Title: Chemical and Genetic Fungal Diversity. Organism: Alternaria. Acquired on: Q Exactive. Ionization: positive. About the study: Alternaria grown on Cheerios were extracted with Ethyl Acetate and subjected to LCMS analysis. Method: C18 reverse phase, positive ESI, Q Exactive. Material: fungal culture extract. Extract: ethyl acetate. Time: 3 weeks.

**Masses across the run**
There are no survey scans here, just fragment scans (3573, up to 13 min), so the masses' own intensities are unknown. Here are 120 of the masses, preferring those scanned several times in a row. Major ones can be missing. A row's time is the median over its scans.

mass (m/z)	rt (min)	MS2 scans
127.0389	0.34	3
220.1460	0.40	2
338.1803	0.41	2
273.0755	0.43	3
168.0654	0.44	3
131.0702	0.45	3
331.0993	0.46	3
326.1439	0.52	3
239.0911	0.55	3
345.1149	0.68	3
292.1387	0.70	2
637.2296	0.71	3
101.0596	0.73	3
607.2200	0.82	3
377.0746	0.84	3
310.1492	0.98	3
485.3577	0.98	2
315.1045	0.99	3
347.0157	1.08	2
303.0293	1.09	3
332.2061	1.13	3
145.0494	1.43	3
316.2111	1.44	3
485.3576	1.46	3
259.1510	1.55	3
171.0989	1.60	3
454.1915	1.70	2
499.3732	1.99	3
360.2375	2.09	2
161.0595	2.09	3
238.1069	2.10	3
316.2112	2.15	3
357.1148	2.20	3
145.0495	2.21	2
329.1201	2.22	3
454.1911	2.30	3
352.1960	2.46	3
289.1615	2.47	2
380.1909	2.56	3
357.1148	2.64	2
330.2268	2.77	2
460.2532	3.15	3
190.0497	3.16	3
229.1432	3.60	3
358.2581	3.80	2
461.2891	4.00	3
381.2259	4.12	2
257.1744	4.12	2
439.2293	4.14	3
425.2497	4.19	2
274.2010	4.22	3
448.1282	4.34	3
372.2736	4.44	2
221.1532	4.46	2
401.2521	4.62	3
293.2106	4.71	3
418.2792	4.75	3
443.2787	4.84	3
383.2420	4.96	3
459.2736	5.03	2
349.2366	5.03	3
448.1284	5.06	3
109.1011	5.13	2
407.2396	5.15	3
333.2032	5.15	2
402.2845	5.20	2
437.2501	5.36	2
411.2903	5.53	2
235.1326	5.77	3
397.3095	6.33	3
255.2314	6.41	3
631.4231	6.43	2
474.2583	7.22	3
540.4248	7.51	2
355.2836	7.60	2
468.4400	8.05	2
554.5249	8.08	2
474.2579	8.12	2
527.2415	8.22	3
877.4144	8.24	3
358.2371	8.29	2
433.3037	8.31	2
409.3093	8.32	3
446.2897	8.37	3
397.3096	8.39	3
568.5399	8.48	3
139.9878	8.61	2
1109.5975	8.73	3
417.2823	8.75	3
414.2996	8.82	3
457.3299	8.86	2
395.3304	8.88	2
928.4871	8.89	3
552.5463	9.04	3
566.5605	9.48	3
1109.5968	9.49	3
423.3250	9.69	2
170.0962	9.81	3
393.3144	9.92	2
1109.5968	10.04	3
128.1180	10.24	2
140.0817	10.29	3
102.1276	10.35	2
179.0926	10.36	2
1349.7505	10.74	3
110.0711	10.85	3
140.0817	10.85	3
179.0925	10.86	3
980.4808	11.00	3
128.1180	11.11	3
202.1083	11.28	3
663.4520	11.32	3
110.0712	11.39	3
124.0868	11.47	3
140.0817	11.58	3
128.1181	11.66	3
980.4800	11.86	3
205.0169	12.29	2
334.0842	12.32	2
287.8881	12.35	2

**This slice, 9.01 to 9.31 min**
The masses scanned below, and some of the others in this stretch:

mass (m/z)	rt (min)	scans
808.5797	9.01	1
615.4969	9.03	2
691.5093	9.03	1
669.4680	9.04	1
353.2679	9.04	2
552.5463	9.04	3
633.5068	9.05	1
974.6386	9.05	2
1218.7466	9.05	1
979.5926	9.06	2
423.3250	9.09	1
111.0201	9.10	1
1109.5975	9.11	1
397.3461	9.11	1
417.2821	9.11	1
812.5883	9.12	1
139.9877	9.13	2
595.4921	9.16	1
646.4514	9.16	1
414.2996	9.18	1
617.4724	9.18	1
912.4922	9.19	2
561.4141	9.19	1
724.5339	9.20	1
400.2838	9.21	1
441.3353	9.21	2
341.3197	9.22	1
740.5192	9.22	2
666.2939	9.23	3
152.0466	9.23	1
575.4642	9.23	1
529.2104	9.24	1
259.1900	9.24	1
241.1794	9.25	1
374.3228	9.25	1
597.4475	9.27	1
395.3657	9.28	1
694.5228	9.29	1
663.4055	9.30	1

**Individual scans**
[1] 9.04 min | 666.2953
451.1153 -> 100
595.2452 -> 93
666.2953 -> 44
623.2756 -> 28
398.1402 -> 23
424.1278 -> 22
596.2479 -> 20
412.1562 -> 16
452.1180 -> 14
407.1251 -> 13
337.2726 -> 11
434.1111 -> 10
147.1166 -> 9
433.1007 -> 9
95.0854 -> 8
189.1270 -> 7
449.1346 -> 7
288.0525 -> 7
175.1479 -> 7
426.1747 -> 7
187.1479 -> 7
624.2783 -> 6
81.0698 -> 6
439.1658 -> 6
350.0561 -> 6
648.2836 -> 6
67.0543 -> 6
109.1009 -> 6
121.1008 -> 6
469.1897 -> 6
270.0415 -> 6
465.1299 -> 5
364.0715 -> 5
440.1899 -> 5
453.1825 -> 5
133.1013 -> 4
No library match. No confident formula. Low-mass fragments fit 147.1166 C11H15+, 109.1009 C8H13+, 95.0854 C7H11+, 81.0698 C6H9+, 67.0543 C5H7+.

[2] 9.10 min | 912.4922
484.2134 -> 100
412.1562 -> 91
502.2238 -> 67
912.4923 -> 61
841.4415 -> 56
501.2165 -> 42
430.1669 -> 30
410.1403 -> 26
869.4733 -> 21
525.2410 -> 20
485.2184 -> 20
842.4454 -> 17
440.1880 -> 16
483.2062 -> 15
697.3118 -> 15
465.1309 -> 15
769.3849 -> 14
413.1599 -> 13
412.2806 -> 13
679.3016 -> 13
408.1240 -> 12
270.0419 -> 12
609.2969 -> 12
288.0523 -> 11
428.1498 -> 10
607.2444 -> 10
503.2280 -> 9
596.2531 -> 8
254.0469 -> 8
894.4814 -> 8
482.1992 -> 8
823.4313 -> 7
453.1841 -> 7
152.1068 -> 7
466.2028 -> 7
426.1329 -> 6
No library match. No confident formula. Low-mass fragments fit 152.1068 C9H14NO+.

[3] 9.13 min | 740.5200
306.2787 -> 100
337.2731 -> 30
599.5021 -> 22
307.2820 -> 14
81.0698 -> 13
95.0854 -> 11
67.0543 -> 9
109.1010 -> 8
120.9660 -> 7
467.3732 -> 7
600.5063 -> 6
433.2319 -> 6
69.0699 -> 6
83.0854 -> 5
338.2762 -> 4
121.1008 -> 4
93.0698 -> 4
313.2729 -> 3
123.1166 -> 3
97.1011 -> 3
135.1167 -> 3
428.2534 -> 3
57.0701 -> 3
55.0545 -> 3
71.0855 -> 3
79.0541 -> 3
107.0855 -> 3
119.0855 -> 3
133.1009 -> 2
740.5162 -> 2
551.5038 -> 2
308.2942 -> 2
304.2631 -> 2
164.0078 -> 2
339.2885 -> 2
Ion C41H75NO8P+, likely [M+H]+ of C41H74NO8P; structure open. Confidence 0.97. Likely class: Glycerophospholipids.
Peak formulas, by exact mass: 67.0543 C5H7+ | 69.0699 C5H9+ | 81.0698 C6H9+ | 83.0854 C6H11+ | 95.0854 C7H11+ | 109.1010 C8H13+ | 306.2787 C20H36NO+ | 337.2731 C21H37O3+ | 467.3732 C28H51O5+ | 599.5021 C39H67O4+ | 740.5162 precursor

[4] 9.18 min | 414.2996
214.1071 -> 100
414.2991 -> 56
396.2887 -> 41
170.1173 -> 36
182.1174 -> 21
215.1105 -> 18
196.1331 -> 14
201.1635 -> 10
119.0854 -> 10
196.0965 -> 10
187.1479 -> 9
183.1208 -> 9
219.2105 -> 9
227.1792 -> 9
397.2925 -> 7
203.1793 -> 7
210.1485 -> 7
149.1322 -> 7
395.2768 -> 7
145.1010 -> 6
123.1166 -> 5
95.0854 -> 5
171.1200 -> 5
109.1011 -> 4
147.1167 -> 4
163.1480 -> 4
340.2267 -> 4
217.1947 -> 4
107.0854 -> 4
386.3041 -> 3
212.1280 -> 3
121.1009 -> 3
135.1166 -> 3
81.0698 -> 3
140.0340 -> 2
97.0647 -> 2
Ion C26H40NO3+, likely [M+H]+ of C26H39NO3; structure open.

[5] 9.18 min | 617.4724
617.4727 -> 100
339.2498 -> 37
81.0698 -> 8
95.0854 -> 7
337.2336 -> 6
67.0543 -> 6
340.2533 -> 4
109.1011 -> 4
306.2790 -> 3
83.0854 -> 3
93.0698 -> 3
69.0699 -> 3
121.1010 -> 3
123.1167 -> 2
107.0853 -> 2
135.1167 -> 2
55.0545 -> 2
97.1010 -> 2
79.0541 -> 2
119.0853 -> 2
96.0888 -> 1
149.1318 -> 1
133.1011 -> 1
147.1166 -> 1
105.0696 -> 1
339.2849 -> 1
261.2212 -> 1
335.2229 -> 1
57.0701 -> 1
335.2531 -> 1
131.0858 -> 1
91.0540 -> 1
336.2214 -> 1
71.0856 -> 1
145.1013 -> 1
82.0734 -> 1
Tentative composition C36H66NaO6+. This scan alone may not settle the call. Confidence 0.59.
Peak formulas, by exact mass: 55.0545 C4H7+ | 67.0543 C5H7+ | 69.0699 C5H9+ | 79.0541 C6H7+ | 81.0698 C6H9+ | 83.0854 C6H11+ | 93.0698 C7H9+ | 95.0854 C7H11+ | 97.1010 C7H13+ | 107.0853 C8H11+ | 109.1011 C8H13+ | 119.0853 C9H11+ | 123.1167 C9H15+ | 135.1167 C10H15+ | 337.2336 C18H34NaO4+ | 339.2498 C18H36NaO4+ | 617.4727 precursor

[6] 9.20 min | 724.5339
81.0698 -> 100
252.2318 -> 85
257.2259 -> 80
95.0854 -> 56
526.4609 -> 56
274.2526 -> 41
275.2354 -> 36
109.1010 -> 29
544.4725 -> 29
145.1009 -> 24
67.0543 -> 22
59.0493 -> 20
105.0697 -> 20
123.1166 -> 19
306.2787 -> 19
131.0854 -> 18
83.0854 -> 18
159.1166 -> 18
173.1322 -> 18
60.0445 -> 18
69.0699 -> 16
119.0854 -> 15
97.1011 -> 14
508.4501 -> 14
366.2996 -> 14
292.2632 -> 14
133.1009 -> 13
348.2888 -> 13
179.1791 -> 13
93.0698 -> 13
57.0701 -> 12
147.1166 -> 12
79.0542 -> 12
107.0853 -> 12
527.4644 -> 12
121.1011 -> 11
Likely the lipid HexCer 35:4;O3 (C41H73NO9, [M+H]+). Confidence 0.81.
Peak formulas, by exact mass: 57.0701 C4H9+ | 59.0493 C3H7O+ | 60.0445 C2H6NO+ | 67.0543 C5H7+ | 69.0699 C5H9+ | 79.0542 C6H7+ | 81.0698 C6H9+ | 83.0854 C6H11+ | 93.0698 C7H9+ | 95.0854 C7H11+ | 97.1011 C7H13+ | 105.0697 C8H9+ | 107.0853 C8H11+ | 109.1010 C8H13+ | 119.0854 C9H11+ | 123.1166 C9H15+ | 131.0854 C10H11+ | 133.1009 C10H13+ | 145.1009 C11H13+ | 147.1166 C11H15+ | 159.1166 C12H15+ | 173.1322 C13H17+ | 179.1791 C13H23+ | 252.2318 C16H30NO+ | 257.2259 C19H29+ | 274.2526 C19H32N+ | 292.2632 C19H34NO+ | 306.2787 C20H36NO+ | 348.2888 C22H38NO2+ | 366.2996 C22H40NO3+ | 526.4609 C35H60NO2+ | 544.4725 C35H62NO3+

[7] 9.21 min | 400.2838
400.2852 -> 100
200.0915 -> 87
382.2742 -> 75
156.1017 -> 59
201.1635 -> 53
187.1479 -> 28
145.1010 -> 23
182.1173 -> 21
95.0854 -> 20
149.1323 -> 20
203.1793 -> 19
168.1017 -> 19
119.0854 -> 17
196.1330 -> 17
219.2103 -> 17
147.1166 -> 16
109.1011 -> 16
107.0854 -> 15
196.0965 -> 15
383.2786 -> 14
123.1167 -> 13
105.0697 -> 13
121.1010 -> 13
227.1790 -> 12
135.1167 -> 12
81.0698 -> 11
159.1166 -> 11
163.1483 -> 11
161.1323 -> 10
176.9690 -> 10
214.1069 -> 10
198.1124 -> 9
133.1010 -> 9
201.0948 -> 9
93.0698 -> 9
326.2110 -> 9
Ion C25H38NO3+, likely [M+H]+ of C25H37NO3; structure open. Confidence 0.92.
Structure candidates for C25H37NO3 [M+H]+, most likely first: CC=C(C)C1C(C)=CC2CCCC(C)C2C1C(=O)C1=C(O)C(C(C)C)N(C)C1=O (42%) | CC=C(C)C1C(C)=CC2CCCC(C)C2C1C(O)=C1C(=O)NC(C(C)CC)C1=O (in silico) (4%) | other (54%)
Peak formulas, by exact mass: 81.0698 C6H9+ | 93.0698 C7H9+ | 95.0854 C7H11+ | 105.0697 C8H9+ | 107.0854 C8H11+ | 109.1011 C8H13+ | 119.0854 C9H11+ | 123.1167 C9H15+ | 133.1010 C10H13+ | 135.1167 C10H15+ | 145.1010 C11H13+ | 147.1166 C11H15+ | 149.1323 C11H17+ | 156.1017 C8H14NO2+ | 159.1166 C12H15+ | 161.1323 C12H17+ | 163.1483 C12H19+ | 168.1017 C9H14NO2+ | 182.1173 C10H16NO2+ | 187.1479 C14H19+ | 196.0965 C10H14NO3+ | 196.1330 C11H18NO2+ | 198.1124 C10H16NO3+ | 201.1635 C15H21+ | 203.1793 C15H23+ | 219.2103 C16H27+ | 227.1790 C17H23+ | 326.2110 C21H28NO2+ | 382.2742 C25H36NO2+ | 400.2852 precursor

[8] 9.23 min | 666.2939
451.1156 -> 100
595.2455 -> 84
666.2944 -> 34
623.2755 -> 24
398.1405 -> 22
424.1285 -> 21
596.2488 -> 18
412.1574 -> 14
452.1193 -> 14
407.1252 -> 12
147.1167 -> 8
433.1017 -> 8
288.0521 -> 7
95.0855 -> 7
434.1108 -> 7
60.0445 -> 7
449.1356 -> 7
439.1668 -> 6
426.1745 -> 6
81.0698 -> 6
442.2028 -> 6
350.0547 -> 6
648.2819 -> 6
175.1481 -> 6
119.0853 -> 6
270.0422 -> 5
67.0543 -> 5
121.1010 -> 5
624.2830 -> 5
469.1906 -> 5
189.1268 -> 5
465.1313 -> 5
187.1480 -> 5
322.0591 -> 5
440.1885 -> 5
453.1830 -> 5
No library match. No confident formula. Low-mass fragments fit 147.1167 C11H15+, 119.0853 C9H11+, 95.0855 C7H11+, 81.0698 C6H9+, 67.0543 C5H7+, 60.0445 C2H6NO+.

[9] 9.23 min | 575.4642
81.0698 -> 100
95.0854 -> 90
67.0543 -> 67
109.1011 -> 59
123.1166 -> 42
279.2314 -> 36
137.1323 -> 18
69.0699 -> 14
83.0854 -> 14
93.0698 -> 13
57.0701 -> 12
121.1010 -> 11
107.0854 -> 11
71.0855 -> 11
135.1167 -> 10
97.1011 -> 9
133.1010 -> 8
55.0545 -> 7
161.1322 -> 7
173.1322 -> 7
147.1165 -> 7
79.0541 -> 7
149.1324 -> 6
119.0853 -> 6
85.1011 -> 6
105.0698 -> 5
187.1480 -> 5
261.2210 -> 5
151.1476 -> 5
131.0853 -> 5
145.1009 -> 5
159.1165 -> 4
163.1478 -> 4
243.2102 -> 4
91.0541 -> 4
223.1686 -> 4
Tentative composition C36H63O5+.
Peak formulas, by exact mass: 55.0545 C4H7+ | 57.0701 C4H9+ | 67.0543 C5H7+ | 69.0699 C5H9+ | 71.0855 C5H11+ | 79.0541 C6H7+ | 81.0698 C6H9+ | 83.0854 C6H11+ | 85.1011 C6H13+ | 91.0541 C7H7+ | 93.0698 C7H9+ | 95.0854 C7H11+ | 97.1011 C7H13+ | 105.0698 C8H9+ | 107.0854 C8H11+ | 109.1011 C8H13+ | 119.0853 C9H11+ | 123.1166 C9H15+ | 131.0853 C10H11+ | 133.1010 C10H13+ | 135.1167 C10H15+ | 137.1323 C10H17+ | 145.1009 C11H13+ | 147.1165 C11H15+ | 149.1324 C11H17+ | 151.1476 C11H19+ | 159.1165 C12H15+ | 161.1322 C12H17+ | 163.1478 C12H19+ | 173.1322 C13H17+ | 187.1480 C14H19+ | 243.2102 C18H27+ | 261.2210 C18H29O+ | 279.2314 C18H31O2+

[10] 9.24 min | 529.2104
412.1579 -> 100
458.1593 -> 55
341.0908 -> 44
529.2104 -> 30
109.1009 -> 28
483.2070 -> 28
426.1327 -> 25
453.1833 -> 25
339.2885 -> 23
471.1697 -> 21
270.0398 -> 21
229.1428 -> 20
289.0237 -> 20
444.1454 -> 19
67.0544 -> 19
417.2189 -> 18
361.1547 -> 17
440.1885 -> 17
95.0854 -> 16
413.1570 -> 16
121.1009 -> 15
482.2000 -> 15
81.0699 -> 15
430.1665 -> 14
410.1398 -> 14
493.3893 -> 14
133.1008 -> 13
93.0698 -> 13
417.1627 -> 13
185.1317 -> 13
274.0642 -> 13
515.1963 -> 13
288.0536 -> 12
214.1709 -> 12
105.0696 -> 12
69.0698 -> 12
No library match. No confident formula. Low-mass fragments fit 133.1008 C10H13+, 109.1009 C8H13+, 105.0696 C8H9+, 95.0854 C7H11+, 93.0698 C7H9+, 81.0699 C6H9+, 69.0698 C5H9+, 67.0544 C5H7+.

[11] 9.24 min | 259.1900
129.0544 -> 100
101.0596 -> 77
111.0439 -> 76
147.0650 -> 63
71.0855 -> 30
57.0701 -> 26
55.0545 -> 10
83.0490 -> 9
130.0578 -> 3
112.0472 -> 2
Likely Mono(2-ethylhexyl) adipate, CCCCC(CC)COC(=O)CCCCC(=O)O or a close isomer (C14H26O4, [M+H]+). Confidence 0.83. Likely class: Fatty Acyls.
Structure candidates for C14H26O4 [M+H]+, most likely first: Mono(2-ethylhexyl) adipate, CCCCC(CC)COC(=O)CCCCC(=O)O (40%) | Diisobutyl adipate, CC(C)COC(=O)CCCCC(=O)OCC(C)C (4%) | other (56%)
Peak formulas, by exact mass: 55.0545 C4H7+ | 57.0701 C4H9+ | 71.0855 C5H11+ | 83.0490 C5H7O+ | 101.0596 C5H9O2+ | 111.0439 C6H7O2+ | 129.0544 C6H9O3+ | 147.0650 C6H11O4+

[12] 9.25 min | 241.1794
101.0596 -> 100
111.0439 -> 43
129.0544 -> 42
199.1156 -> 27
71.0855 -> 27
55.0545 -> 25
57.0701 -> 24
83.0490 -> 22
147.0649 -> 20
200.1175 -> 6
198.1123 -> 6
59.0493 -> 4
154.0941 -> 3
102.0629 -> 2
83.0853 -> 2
Comes out with scan 11, and the two masses fit one molecule, C14H26O4, as [M+H]+ there and [M+H-H2O]+ here. [M+H-H2O]+ of C14H26O4; a weak lead is Mono(2-ethylhexyl) adipate, CCCCC(CC)COC(=O)CCCCC(=O)O or something close to it. Confidence 0.51.
Peak formulas, by exact mass: 55.0545 C4H7+ | 57.0701 C4H9+ | 59.0493 C3H7O+ | 71.0855 C5H11+ | 83.0490 C5H7O+ | 101.0596 C5H9O2+ | 111.0439 C6H7O2+ | 129.0544 C6H9O3+

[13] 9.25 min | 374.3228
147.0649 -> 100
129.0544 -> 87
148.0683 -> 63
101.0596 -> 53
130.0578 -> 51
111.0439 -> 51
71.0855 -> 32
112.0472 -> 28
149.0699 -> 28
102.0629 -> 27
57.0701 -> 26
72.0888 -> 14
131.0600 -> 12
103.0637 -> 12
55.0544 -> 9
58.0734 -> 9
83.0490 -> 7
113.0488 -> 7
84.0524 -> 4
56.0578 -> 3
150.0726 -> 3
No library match. No confident formula. Low-mass fragments fit 147.0649 C6H11O4+, 129.0544 C6H9O3+, 111.0439 C6H7O2+, 101.0596 C5H9O2+, 83.0490 C5H7O+, 71.0855 C5H11+, 57.0701 C4H9+, 55.0544 C4H7+.

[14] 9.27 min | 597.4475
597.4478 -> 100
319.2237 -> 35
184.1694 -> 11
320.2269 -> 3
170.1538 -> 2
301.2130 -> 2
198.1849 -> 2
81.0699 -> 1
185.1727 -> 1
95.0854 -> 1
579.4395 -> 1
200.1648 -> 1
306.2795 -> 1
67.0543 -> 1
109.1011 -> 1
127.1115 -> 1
Tentative composition C36H62NaO5+. Confidence 0.66.
Structure candidates for C36H62O5 [M+Na]+, most likely first: CCC=CCC=CCC(O)CCCCCCCCC(=O)OC(CC=CCC=CCC)CCCCCCCCC(=O)O (9%) | CCCCCC1OC1CC=CCCCCCCCC(=O)OC(=O)CCCCCCCC=CCC1OC1CCCCC (in silico) (7%) | CCC=CCCC(O)CC=CCCCCCCCC(=O)OC(CC=CCCCCCCCC(=O)O)CCC=CCC (3%) | other (81%)
Peak formulas, by exact mass: 81.0699 C6H9+ | 301.2130 C18H30NaO2+ | 319.2237 C18H32NaO3+ | 597.4478 precursor

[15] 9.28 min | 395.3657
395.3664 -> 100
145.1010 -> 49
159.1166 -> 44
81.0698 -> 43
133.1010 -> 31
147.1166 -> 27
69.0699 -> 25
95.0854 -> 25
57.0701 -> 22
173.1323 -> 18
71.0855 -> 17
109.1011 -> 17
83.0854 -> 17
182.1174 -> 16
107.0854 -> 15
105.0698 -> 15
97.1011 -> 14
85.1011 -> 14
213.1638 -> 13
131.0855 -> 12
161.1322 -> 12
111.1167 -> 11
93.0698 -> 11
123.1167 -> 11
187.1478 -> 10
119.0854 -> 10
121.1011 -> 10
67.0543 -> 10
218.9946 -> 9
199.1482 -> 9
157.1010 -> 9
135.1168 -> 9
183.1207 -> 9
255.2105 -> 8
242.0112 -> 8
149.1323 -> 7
Ion C29H47+, likely [M+H-2H2O]+ of C29H50O2; structure open. Confidence 0.86. Likely class: Steroids and steroid derivatives.
Peak formulas, by exact mass: 57.0701 C4H9+ | 67.0543 C5H7+ | 69.0699 C5H9+ | 71.0855 C5H11+ | 81.0698 C6H9+ | 83.0854 C6H11+ | 85.1011 C6H13+ | 93.0698 C7H9+ | 95.0854 C7H11+ | 97.1011 C7H13+ | 105.0698 C8H9+ | 107.0854 C8H11+ | 109.1011 C8H13+ | 111.1167 C8H15+ | 119.0854 C9H11+ | 123.1167 C9H15+ | 131.0855 C10H11+ | 133.1010 C10H13+ | 135.1168 C10H15+ | 145.1010 C11H13+ | 147.1166 C11H15+ | 149.1323 C11H17+ | 157.1010 C12H13+ | 159.1166 C12H15+ | 161.1322 C12H17+ | 173.1323 C13H17+ | 187.1478 C14H19+ | 199.1482 C15H19+ | 213.1638 C16H21+ | 255.2105 C19H27+ | 395.3664 precursor

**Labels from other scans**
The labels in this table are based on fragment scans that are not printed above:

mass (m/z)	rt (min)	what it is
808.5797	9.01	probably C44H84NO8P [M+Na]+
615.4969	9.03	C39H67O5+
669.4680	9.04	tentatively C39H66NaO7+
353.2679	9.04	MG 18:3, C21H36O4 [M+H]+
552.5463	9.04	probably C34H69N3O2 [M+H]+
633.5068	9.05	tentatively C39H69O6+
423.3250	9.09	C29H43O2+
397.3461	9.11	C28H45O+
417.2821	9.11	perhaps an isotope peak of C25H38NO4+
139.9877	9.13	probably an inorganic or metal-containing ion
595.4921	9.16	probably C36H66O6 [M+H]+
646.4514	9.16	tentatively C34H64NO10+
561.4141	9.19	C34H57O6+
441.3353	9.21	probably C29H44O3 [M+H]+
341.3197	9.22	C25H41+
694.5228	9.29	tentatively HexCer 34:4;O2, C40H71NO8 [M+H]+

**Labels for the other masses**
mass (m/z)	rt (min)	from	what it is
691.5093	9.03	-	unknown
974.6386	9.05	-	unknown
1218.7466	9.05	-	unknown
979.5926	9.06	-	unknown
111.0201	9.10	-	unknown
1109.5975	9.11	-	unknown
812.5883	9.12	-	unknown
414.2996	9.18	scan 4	probably C26H39NO3 [M+H]+
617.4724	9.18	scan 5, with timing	probably [M+Na]+ of the molecule that gives 595.4921 (C36H66O6)
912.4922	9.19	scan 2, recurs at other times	unknown (perhaps background, or a peak's tail)
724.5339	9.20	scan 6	likely HexCer 35:4;O3, C41H73NO9 [M+H]+
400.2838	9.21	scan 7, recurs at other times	probably C25H37NO3 [M+H]+ (perhaps background, or a peak's tail)
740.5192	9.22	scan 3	probably C41H74NO8P [M+H]+
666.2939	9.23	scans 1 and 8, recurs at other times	unknown (perhaps background, or a peak's tail)
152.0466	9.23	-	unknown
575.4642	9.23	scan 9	tentatively C36H63O5+
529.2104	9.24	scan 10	unknown
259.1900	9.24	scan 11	likely Mono(2-ethylhexyl) adipate or an isomer, C14H26O4 [M+H]+, usually a lab contaminant
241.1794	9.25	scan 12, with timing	probably [M+H-H2O]+ of the molecule that gives 259.1900 (likely Mono(2-ethylhexyl) adipate or an isomer), usually a lab contaminant
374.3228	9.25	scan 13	unknown
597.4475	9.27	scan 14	tentatively C36H62NaO5+
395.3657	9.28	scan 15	probably C29H50O2 [M+H-2H2O]+
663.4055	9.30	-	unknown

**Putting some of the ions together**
- At 9.16 min, 2 masses probably come from one molecule, C36H66O6: 595.4921 [M+H]+ and 617.4724 [M+Na]+.
- At 9.24 min, 2 masses probably come from one molecule, likely Mono(2-ethylhexyl) adipate or an isomer (C14H26O4), usually a lab contaminant: 259.1900 [M+H]+ and 241.1794 [M+H-H2O]+.